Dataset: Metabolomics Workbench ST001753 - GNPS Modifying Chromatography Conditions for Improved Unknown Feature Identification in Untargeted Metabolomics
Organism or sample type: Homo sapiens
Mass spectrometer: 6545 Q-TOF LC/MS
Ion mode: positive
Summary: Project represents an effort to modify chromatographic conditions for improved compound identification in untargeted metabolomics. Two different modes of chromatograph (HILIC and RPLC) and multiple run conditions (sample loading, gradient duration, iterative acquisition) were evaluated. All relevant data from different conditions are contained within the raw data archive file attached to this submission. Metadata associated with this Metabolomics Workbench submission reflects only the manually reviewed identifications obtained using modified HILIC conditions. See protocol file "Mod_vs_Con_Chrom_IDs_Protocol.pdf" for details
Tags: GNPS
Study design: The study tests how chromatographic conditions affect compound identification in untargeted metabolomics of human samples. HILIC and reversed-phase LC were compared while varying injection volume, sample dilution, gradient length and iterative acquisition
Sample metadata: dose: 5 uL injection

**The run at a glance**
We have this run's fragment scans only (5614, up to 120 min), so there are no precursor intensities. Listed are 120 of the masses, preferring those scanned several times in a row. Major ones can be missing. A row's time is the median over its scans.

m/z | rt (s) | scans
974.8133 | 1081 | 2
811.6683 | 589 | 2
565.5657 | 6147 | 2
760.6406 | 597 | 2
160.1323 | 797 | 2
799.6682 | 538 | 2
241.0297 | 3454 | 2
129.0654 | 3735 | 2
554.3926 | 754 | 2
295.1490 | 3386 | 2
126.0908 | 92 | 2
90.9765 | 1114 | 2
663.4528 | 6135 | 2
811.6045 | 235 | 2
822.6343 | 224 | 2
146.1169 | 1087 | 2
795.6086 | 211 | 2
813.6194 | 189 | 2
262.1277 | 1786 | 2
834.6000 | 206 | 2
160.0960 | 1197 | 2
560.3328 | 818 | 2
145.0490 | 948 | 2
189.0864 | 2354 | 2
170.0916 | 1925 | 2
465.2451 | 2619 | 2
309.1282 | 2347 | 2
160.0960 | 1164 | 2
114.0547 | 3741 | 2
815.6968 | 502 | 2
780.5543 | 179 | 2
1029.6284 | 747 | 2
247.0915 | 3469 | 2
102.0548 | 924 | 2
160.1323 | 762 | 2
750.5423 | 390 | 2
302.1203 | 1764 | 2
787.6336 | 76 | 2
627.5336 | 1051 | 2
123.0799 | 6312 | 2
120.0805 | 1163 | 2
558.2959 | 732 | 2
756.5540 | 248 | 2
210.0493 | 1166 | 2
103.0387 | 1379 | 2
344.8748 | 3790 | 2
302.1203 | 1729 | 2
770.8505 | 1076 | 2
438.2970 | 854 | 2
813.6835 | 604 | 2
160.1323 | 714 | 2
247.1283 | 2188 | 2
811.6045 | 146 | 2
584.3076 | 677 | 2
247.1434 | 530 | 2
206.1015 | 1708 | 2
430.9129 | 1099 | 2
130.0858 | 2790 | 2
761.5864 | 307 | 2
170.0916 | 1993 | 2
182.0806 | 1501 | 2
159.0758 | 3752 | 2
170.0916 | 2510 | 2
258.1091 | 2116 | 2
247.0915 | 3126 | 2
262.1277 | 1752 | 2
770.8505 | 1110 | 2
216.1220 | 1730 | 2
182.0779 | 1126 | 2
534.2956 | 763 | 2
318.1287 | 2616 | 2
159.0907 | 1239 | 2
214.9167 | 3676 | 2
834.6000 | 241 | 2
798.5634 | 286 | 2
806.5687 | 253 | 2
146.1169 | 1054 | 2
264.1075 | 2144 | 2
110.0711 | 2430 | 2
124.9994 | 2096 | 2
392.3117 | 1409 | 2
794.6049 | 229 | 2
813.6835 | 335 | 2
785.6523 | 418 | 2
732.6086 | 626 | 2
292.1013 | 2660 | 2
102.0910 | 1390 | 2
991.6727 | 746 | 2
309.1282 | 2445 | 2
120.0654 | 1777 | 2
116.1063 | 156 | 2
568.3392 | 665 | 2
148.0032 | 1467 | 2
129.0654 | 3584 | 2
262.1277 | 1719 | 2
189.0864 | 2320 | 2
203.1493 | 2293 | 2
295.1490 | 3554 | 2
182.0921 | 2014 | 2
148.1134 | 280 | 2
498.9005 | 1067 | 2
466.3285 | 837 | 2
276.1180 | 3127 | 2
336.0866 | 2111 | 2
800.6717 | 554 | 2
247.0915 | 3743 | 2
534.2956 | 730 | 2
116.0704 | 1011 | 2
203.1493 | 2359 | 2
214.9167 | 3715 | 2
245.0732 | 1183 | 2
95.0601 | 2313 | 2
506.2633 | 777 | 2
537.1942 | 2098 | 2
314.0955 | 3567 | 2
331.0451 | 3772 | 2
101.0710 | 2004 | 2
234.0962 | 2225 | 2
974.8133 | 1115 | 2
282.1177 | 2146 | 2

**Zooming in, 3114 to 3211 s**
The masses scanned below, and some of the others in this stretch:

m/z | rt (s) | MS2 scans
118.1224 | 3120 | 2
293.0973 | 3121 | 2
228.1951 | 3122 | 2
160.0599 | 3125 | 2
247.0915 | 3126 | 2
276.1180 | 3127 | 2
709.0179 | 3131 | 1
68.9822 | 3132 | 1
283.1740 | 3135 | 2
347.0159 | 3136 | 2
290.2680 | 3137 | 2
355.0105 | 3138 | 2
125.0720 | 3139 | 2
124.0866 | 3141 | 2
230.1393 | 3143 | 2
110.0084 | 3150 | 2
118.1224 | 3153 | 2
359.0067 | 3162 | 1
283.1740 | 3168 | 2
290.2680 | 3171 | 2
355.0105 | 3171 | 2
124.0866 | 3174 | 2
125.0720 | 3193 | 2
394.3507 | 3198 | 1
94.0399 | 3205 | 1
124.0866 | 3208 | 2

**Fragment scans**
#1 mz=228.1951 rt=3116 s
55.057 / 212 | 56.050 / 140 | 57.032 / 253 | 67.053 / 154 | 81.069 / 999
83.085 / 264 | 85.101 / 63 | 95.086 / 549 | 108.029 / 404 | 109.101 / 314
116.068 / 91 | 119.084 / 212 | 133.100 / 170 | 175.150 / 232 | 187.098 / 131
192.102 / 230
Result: Assigned ions: 109.101 C8H13+, 95.086 C7H11+, 81.069 C6H9+. Ion C13H26NO2+, likely [M+H]+ of C13H25NO2; structure open. Estimated probability 0.88.

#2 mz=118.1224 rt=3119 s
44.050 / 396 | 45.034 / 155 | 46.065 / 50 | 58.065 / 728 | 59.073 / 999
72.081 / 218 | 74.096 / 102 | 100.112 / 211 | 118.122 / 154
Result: Assigned product ions: 58.065 C3H8N+, 44.050 C2H6N+. [M+H]+ of C6H15NO, probably N,N-Diethylethanolamine, CCN(CC)CCO. Estimated probability 0.80. Class: Organonitrogen compounds.
Chance of each structure for C6H15NO [M+H]+: N,N-Diethylethanolamine, CCN(CC)CCO, p=80%; none of these, p=20%

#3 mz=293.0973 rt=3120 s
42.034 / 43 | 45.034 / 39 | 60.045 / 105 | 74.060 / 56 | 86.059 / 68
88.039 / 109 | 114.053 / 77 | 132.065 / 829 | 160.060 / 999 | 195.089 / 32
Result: Putatively EDTA (C10H16N2O8, [M+H]+): OC(=O)CN(CCN(CC(=O)O)CC(=O)O)CC(=O)O. (Organic acids and derivatives / Carboxylic acids and derivatives)

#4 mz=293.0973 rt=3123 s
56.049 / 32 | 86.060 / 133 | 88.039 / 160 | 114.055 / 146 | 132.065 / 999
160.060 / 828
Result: Assigned product ions: 160.060 C6H10NO4+, 132.065 C5H10NO3+. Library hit: EDTA; C10H16N2O8; [M+H]+; O=C(O)CN(CCN(CC(=O)O)CC(=O)O)CC(=O)O. Belongs to Organic acids and derivatives / Carboxylic acids and derivatives.

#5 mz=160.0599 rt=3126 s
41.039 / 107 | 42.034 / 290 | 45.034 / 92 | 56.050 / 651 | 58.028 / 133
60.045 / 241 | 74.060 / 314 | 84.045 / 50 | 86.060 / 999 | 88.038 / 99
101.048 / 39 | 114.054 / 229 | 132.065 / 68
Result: Assigned ions: 86.060 C4H8NO+, 74.060 C3H8NO+, 56.050 C3H6N+. The ion is C6H10NO4+. Estimated probability 0.99. Class: Carboxylic acids and derivatives.

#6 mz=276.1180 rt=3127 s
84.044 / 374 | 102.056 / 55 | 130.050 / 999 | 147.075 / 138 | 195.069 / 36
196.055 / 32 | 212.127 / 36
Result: Assigned product ions: 196.055 C4H10N3O6+, 130.050 C5H8NO3+, 84.044 C4H6NO+. Neutral formula C10H17N3O6 ([M+H]+); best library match gamma-Glutamylglutamine, SMILES NC(=O)CCC(NC(=O)CCC(N)C(=O)O)C(=O)O. The isomer Glu-Gln (NC(=O)CCC(NC(=O)C(N)CCC(=O)O)C(=O)O) fits about as well. Belongs to Carboxylic acids and derivatives.

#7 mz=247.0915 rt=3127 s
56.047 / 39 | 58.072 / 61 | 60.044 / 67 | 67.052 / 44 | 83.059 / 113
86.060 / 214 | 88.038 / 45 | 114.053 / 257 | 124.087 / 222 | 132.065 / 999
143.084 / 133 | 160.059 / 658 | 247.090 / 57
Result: Assigned product ions: 160.059 C6H10NO4+, 132.065 C5H10NO3+. Ion C9H15N2O6+, likely [M+H]+ of C9H14N2O6; structure open. Estimated probability 0.74. Class: Carboxylic acids and derivatives.
Chance of each structure: O=C(O)CN(CO)CCN(CC(=O)O)CC(=O)O as [M+H-H2O]+, p=17%; O=C(O)CN(CCN1COC(=O)C1)CC(=O)O as [M+H]+ (in silico), p=11%; C=[N+](CCN(CC(=O)O)CC(=O)O)CC(=O)O as [M]+, p=4%; none of these, p=68%

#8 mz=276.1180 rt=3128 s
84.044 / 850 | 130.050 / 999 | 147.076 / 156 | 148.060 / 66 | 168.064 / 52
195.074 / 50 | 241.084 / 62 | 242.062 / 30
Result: Assigned product ions: 130.050 C5H8NO3+, 84.044 C4H6NO+. Neutral formula C10H17N3O6 ([M+H]+); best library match gamma-Glutamylglutamine, SMILES NC(=O)CCC(NC(=O)CCC(N)C(=O)O)C(=O)O. The isomer Glu-Gln (NC(=O)CCC(NC(=O)C(N)CCC(=O)O)C(=O)O) fits about as well. Belongs to Carboxylic acids and derivatives.

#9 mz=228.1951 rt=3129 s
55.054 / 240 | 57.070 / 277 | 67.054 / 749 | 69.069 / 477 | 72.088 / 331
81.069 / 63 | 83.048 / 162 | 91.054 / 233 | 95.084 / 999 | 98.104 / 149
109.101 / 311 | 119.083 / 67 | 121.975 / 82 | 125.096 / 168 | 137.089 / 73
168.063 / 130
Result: The ion is C13H26NO2+. Estimated probability 0.98.

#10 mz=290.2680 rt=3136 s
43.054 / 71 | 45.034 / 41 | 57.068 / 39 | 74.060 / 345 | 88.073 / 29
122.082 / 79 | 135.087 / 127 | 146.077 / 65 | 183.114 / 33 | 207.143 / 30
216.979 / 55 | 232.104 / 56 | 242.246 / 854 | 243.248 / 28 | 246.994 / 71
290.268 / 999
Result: [M+H]+ of C16H35NO3; a weak lead is N,N-bis(2-hydroxyethyl)dodecan-1-amine oxide, CCCCCCCCCCCC[N+]([O-])(CCO)CCO or something close to it. Estimated probability 0.57. Class: Organonitrogen compounds. A better scan would help confirm this.

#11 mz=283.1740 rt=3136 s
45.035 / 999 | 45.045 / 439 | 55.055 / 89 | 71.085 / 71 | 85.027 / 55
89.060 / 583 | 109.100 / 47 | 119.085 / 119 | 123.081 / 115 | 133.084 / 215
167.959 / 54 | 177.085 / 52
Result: Fragment formulas: 119.085 C9H11+, 89.060 C4H9O2+, 45.035 C2H5O+. [M+H]+ of C12H26O7; best candidate, uncertain: Hexaethylene glycol, OCCOCCOCCOCCOCCOCCO. Estimated probability 0.66.
Chance of each structure for C12H26O7 [M+H]+: Hexaethylene glycol, OCCOCCOCCOCCOCCOCCO, p=66%; none of these, p=34%

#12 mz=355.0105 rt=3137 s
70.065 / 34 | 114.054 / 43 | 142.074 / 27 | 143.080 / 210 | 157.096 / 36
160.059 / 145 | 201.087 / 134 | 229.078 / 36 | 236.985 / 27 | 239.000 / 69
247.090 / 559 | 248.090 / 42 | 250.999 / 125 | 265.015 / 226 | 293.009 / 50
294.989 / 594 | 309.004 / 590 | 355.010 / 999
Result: Mass differences fit CH2O2 to 309.004, C2H4O2 to 294.989. By mass alone: 114.054 C5H8NO2+, 70.065 C4H8N+.

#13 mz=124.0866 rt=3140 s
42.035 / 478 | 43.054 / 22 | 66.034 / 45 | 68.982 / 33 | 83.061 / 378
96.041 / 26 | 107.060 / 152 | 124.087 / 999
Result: The ion is C6H10N3+. Possibly formed in the source. Estimated probability 1.00.

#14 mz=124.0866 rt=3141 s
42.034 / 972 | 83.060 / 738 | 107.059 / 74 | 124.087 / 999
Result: The ion is C6H10N3+. Possibly formed in the source. Estimated probability 1.00.

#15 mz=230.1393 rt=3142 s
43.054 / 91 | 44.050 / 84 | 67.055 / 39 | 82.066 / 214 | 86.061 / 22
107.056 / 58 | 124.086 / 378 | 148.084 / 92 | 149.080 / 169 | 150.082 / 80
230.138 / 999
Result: Fragment formulas: 124.086 C6H10N3+, 82.066 C5H8N+. The ion is C12H16N5+. Estimated probability 0.94. Class: Diazines.

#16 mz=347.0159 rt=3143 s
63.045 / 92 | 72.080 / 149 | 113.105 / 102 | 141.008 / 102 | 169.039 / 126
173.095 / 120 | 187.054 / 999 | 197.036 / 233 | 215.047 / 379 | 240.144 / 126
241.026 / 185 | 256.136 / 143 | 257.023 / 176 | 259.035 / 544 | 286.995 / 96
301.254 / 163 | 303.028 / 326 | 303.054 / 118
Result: Ion formula probably C12H7ClF3N4O3+. A better scan would help confirm this.

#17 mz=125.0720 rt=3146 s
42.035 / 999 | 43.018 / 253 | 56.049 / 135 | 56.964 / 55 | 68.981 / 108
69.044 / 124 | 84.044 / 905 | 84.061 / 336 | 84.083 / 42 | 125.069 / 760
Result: Assigned product ions: 84.044 C4H6NO+, 69.044 C3H5N2+, 56.049 C3H6N+, 43.018 C2H3O+, 42.035 C2H4N+. The ion is C6H9N2O+. Estimated probability 0.91.

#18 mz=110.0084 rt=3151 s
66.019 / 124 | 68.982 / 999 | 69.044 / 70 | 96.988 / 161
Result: Probably not a sample metabolite as such: magnesium adduct ion, MgC3H4NO2+. Estimated probability 0.73.

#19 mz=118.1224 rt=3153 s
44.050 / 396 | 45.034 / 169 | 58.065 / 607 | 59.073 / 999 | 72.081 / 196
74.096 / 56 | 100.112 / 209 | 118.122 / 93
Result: Assigned product ions: 100.112 C6H14N+, 58.065 C3H8N+, 44.050 C2H6N+. [M+H]+ of C6H15NO, probably N,N-Diethylethanolamine, CCN(CC)CCO. Estimated probability 0.80.
Chance of each structure for C6H15NO [M+H]+: N,N-Diethylethanolamine, CCN(CC)CCO, p=80%; none of these, p=20%

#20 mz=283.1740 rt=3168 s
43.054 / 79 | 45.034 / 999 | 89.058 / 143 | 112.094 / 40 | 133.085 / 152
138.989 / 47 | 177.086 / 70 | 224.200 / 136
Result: Assigned ions: 133.085 C6H13O3+, 45.034 C2H5O+. [M+H]+ of C12H26O7; best candidate, uncertain: Hexaethylene glycol, OCCOCCOCCOCCOCCOCCO. Estimated probability 0.68. Class: Organooxygen compounds.
Chance of each structure for C12H26O7 [M+H]+: Hexaethylene glycol, OCCOCCOCCOCCOCCOCCO, p=68%; none of these, p=32%

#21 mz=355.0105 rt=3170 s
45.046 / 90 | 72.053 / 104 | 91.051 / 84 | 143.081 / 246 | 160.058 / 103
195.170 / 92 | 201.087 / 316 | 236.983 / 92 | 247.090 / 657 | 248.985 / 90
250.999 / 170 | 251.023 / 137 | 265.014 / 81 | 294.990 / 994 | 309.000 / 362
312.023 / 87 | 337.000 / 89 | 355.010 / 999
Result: Mass differences fit C2H4O2 to 294.990.

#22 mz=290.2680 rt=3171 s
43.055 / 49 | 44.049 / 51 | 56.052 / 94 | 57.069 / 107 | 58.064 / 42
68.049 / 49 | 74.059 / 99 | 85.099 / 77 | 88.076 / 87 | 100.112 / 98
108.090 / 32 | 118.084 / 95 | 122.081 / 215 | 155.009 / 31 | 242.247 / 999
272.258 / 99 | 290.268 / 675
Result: [M+H]+ of C16H35NO3; a weak lead is N,N-bis(2-hydroxyethyl)dodecan-1-amine oxide, CCCCCCCCCCCC[N+]([O-])(CCO)CCO or something close to it. Estimated probability 0.51. Class: Organonitrogen compounds.
Chance of each structure for C16H35NO3 [M+H]+: N,N-bis(2-hydroxyethyl)dodecan-1-amine oxide, CCCCCCCCCCCC[N+]([O-])(CCO)CCO, p=30%; none of these, p=70%

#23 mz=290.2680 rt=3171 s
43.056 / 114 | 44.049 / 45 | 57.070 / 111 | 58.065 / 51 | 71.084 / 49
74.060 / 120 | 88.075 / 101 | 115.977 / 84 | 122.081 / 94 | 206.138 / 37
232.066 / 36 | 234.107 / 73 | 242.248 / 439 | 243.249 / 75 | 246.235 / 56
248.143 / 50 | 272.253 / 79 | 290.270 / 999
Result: Assigned product ions: 242.248 C15H32NO+, 74.060 C3H8NO+. The ion is C16H36NO3+. Estimated probability 0.93.

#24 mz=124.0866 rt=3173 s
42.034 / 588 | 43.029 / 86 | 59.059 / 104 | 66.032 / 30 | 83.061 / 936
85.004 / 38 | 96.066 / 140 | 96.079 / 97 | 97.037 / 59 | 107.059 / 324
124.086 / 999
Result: Assigned ions: 107.059 C6H7N2+, 83.061 C4H7N2+, 59.059 C2H7N2+, 42.034 C2H4N+. The ion is C6H10N3+. Estimated probability 1.00.

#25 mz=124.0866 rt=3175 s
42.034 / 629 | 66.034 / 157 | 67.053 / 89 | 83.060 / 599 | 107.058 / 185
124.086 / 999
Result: Fragment formulas: 83.060 C4H7N2+, 42.034 C2H4N+. The ion is C6H10N3+. Estimated probability 1.00.

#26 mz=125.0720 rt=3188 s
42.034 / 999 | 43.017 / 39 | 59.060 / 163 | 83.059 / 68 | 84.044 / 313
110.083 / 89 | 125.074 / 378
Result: Fragments: 84.044 C4H6NO+, 83.059 C4H7N2+, 59.060 C2H7N2+, 42.034 C2H4N+. The ion is C6H9N2O+. Estimated probability 0.91.

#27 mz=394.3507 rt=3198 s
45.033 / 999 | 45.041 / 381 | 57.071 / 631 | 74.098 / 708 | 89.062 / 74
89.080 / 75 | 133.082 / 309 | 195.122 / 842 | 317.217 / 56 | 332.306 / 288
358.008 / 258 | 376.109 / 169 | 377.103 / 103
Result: Fragment formulas: 195.122 C8H19O5+, 57.071 C4H9+, 45.033 C2H5O+. Ion C21H48NO5+, likely [M+NH4]+ of C21H44O5; structure open. Estimated probability 0.77.
Chance of each structure for C21H44O5 [M+NH4]+: 2-[2-[2-(2-tridecoxyethoxy)ethoxy]ethoxy]ethanol, CCCCCCCCCCCCCOCCOCCOCCOCCO, p=44%; 2-[2-[2-[2-(11-methyldodecoxy)ethoxy]ethoxy]ethoxy]ethanol, CC(C)CCCCCCCCCCOCCOCCOCCOCCO, p=4%; none of these, p=52%

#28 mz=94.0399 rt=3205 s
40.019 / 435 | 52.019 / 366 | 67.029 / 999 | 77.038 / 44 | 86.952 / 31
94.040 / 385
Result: Assigned product ions: 67.029 C3H3N2+, 52.019 C3H2N+, 40.019 C2H2N+. Ion C4H4N3+, likely [M+H]+ of C4H3N3; structure open. Estimated probability 0.99.
Chance of each structure for C4H3N3 [M+H]+: 1H-imidazole-5-carbonitrile, N#Cc1cnc[nH]1, p=8%; 2-(aminomethylidene)propanedinitrile, N#CC(C#N)=CN, p=7%; none of these, p=85%

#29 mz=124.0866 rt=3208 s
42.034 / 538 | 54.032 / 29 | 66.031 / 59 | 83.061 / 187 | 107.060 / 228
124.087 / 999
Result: Assigned product ions: 107.060 C6H7N2+, 42.034 C2H4N+. The ion is C6H10N3+. Estimated probability 1.00.

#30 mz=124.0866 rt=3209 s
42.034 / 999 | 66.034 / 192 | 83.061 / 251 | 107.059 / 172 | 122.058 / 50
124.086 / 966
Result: Fragments: 107.059 C6H7N2+, 83.061 C4H7N2+, 66.034 C4H4N+, 42.034 C2H4N+. The ion is C6H10N3+. Estimated probability 1.00.

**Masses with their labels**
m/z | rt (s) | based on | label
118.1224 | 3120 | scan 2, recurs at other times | likely N,N-Diethylethanolamine, C6H15NO [M+H]+, usually a lab contaminant (perhaps background, or a peak's tail)
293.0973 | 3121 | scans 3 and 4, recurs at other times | putatively EDTA, C10H16N2O8 [M+H]+, usually a lab contaminant (perhaps background, or a peak's tail)
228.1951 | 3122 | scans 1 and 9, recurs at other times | probably C13H25NO2 [M+H]+ (perhaps background, or a peak's tail)
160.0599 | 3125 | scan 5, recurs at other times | C6H10NO4+ (perhaps background, or a peak's tail)
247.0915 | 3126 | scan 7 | probably C9H14N2O6 [M+H]+
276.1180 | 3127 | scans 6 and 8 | putatively gamma-Glutamylglutamine or an isomer, C10H17N3O6 [M+H]+
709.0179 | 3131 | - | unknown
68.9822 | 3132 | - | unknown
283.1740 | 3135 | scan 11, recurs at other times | tentatively Hexaethylene glycol, C12H26O7 [M+H]+, usually a lab contaminant (perhaps background, or a peak's tail)
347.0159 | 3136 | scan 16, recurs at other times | tentatively C12H7ClF3N4O3+ (perhaps background, or a peak's tail)
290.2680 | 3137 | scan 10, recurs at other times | tentatively N,N-bis(2-hydroxyethyl)dodecan-1-amine oxide or an isomer, C16H35NO3 [M+H]+, usually a lab contaminant (perhaps background, or a peak's tail)
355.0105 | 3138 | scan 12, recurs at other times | unknown (perhaps background, or a peak's tail)
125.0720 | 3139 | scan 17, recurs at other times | C6H9N2O+ (perhaps background, or a peak's tail)
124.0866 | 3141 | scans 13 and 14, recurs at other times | C6H10N3+ (perhaps background, or a peak's tail)
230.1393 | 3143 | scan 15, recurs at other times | C12H16N5+ (perhaps background, or a peak's tail)
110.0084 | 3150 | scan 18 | probably a magnesium adduct ion
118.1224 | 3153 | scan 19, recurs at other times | likely N,N-Diethylethanolamine, C6H15NO [M+H]+, usually a lab contaminant (perhaps background, or a peak's tail)
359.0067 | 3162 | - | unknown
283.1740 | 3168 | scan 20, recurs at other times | tentatively Hexaethylene glycol, C12H26O7 [M+H]+, usually a lab contaminant (perhaps background, or a peak's tail)
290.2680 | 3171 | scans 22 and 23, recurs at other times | tentatively N,N-bis(2-hydroxyethyl)dodecan-1-amine oxide or an isomer, C16H35NO3 [M+H]+, usually a lab contaminant (perhaps background, or a peak's tail)
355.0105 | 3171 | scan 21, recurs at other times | unknown (perhaps background, or a peak's tail)
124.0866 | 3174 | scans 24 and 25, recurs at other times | C6H10N3+ (perhaps background, or a peak's tail)
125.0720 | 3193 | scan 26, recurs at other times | C6H9N2O+ (perhaps background, or a peak's tail)
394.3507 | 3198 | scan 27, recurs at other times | probably C21H44O5 [M+NH4]+ (perhaps background, or a peak's tail)
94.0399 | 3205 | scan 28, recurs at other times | probably C4H3N3 [M+H]+ (perhaps background, or a peak's tail)
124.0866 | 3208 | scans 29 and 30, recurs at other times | C6H10N3+ (perhaps background, or a peak's tail)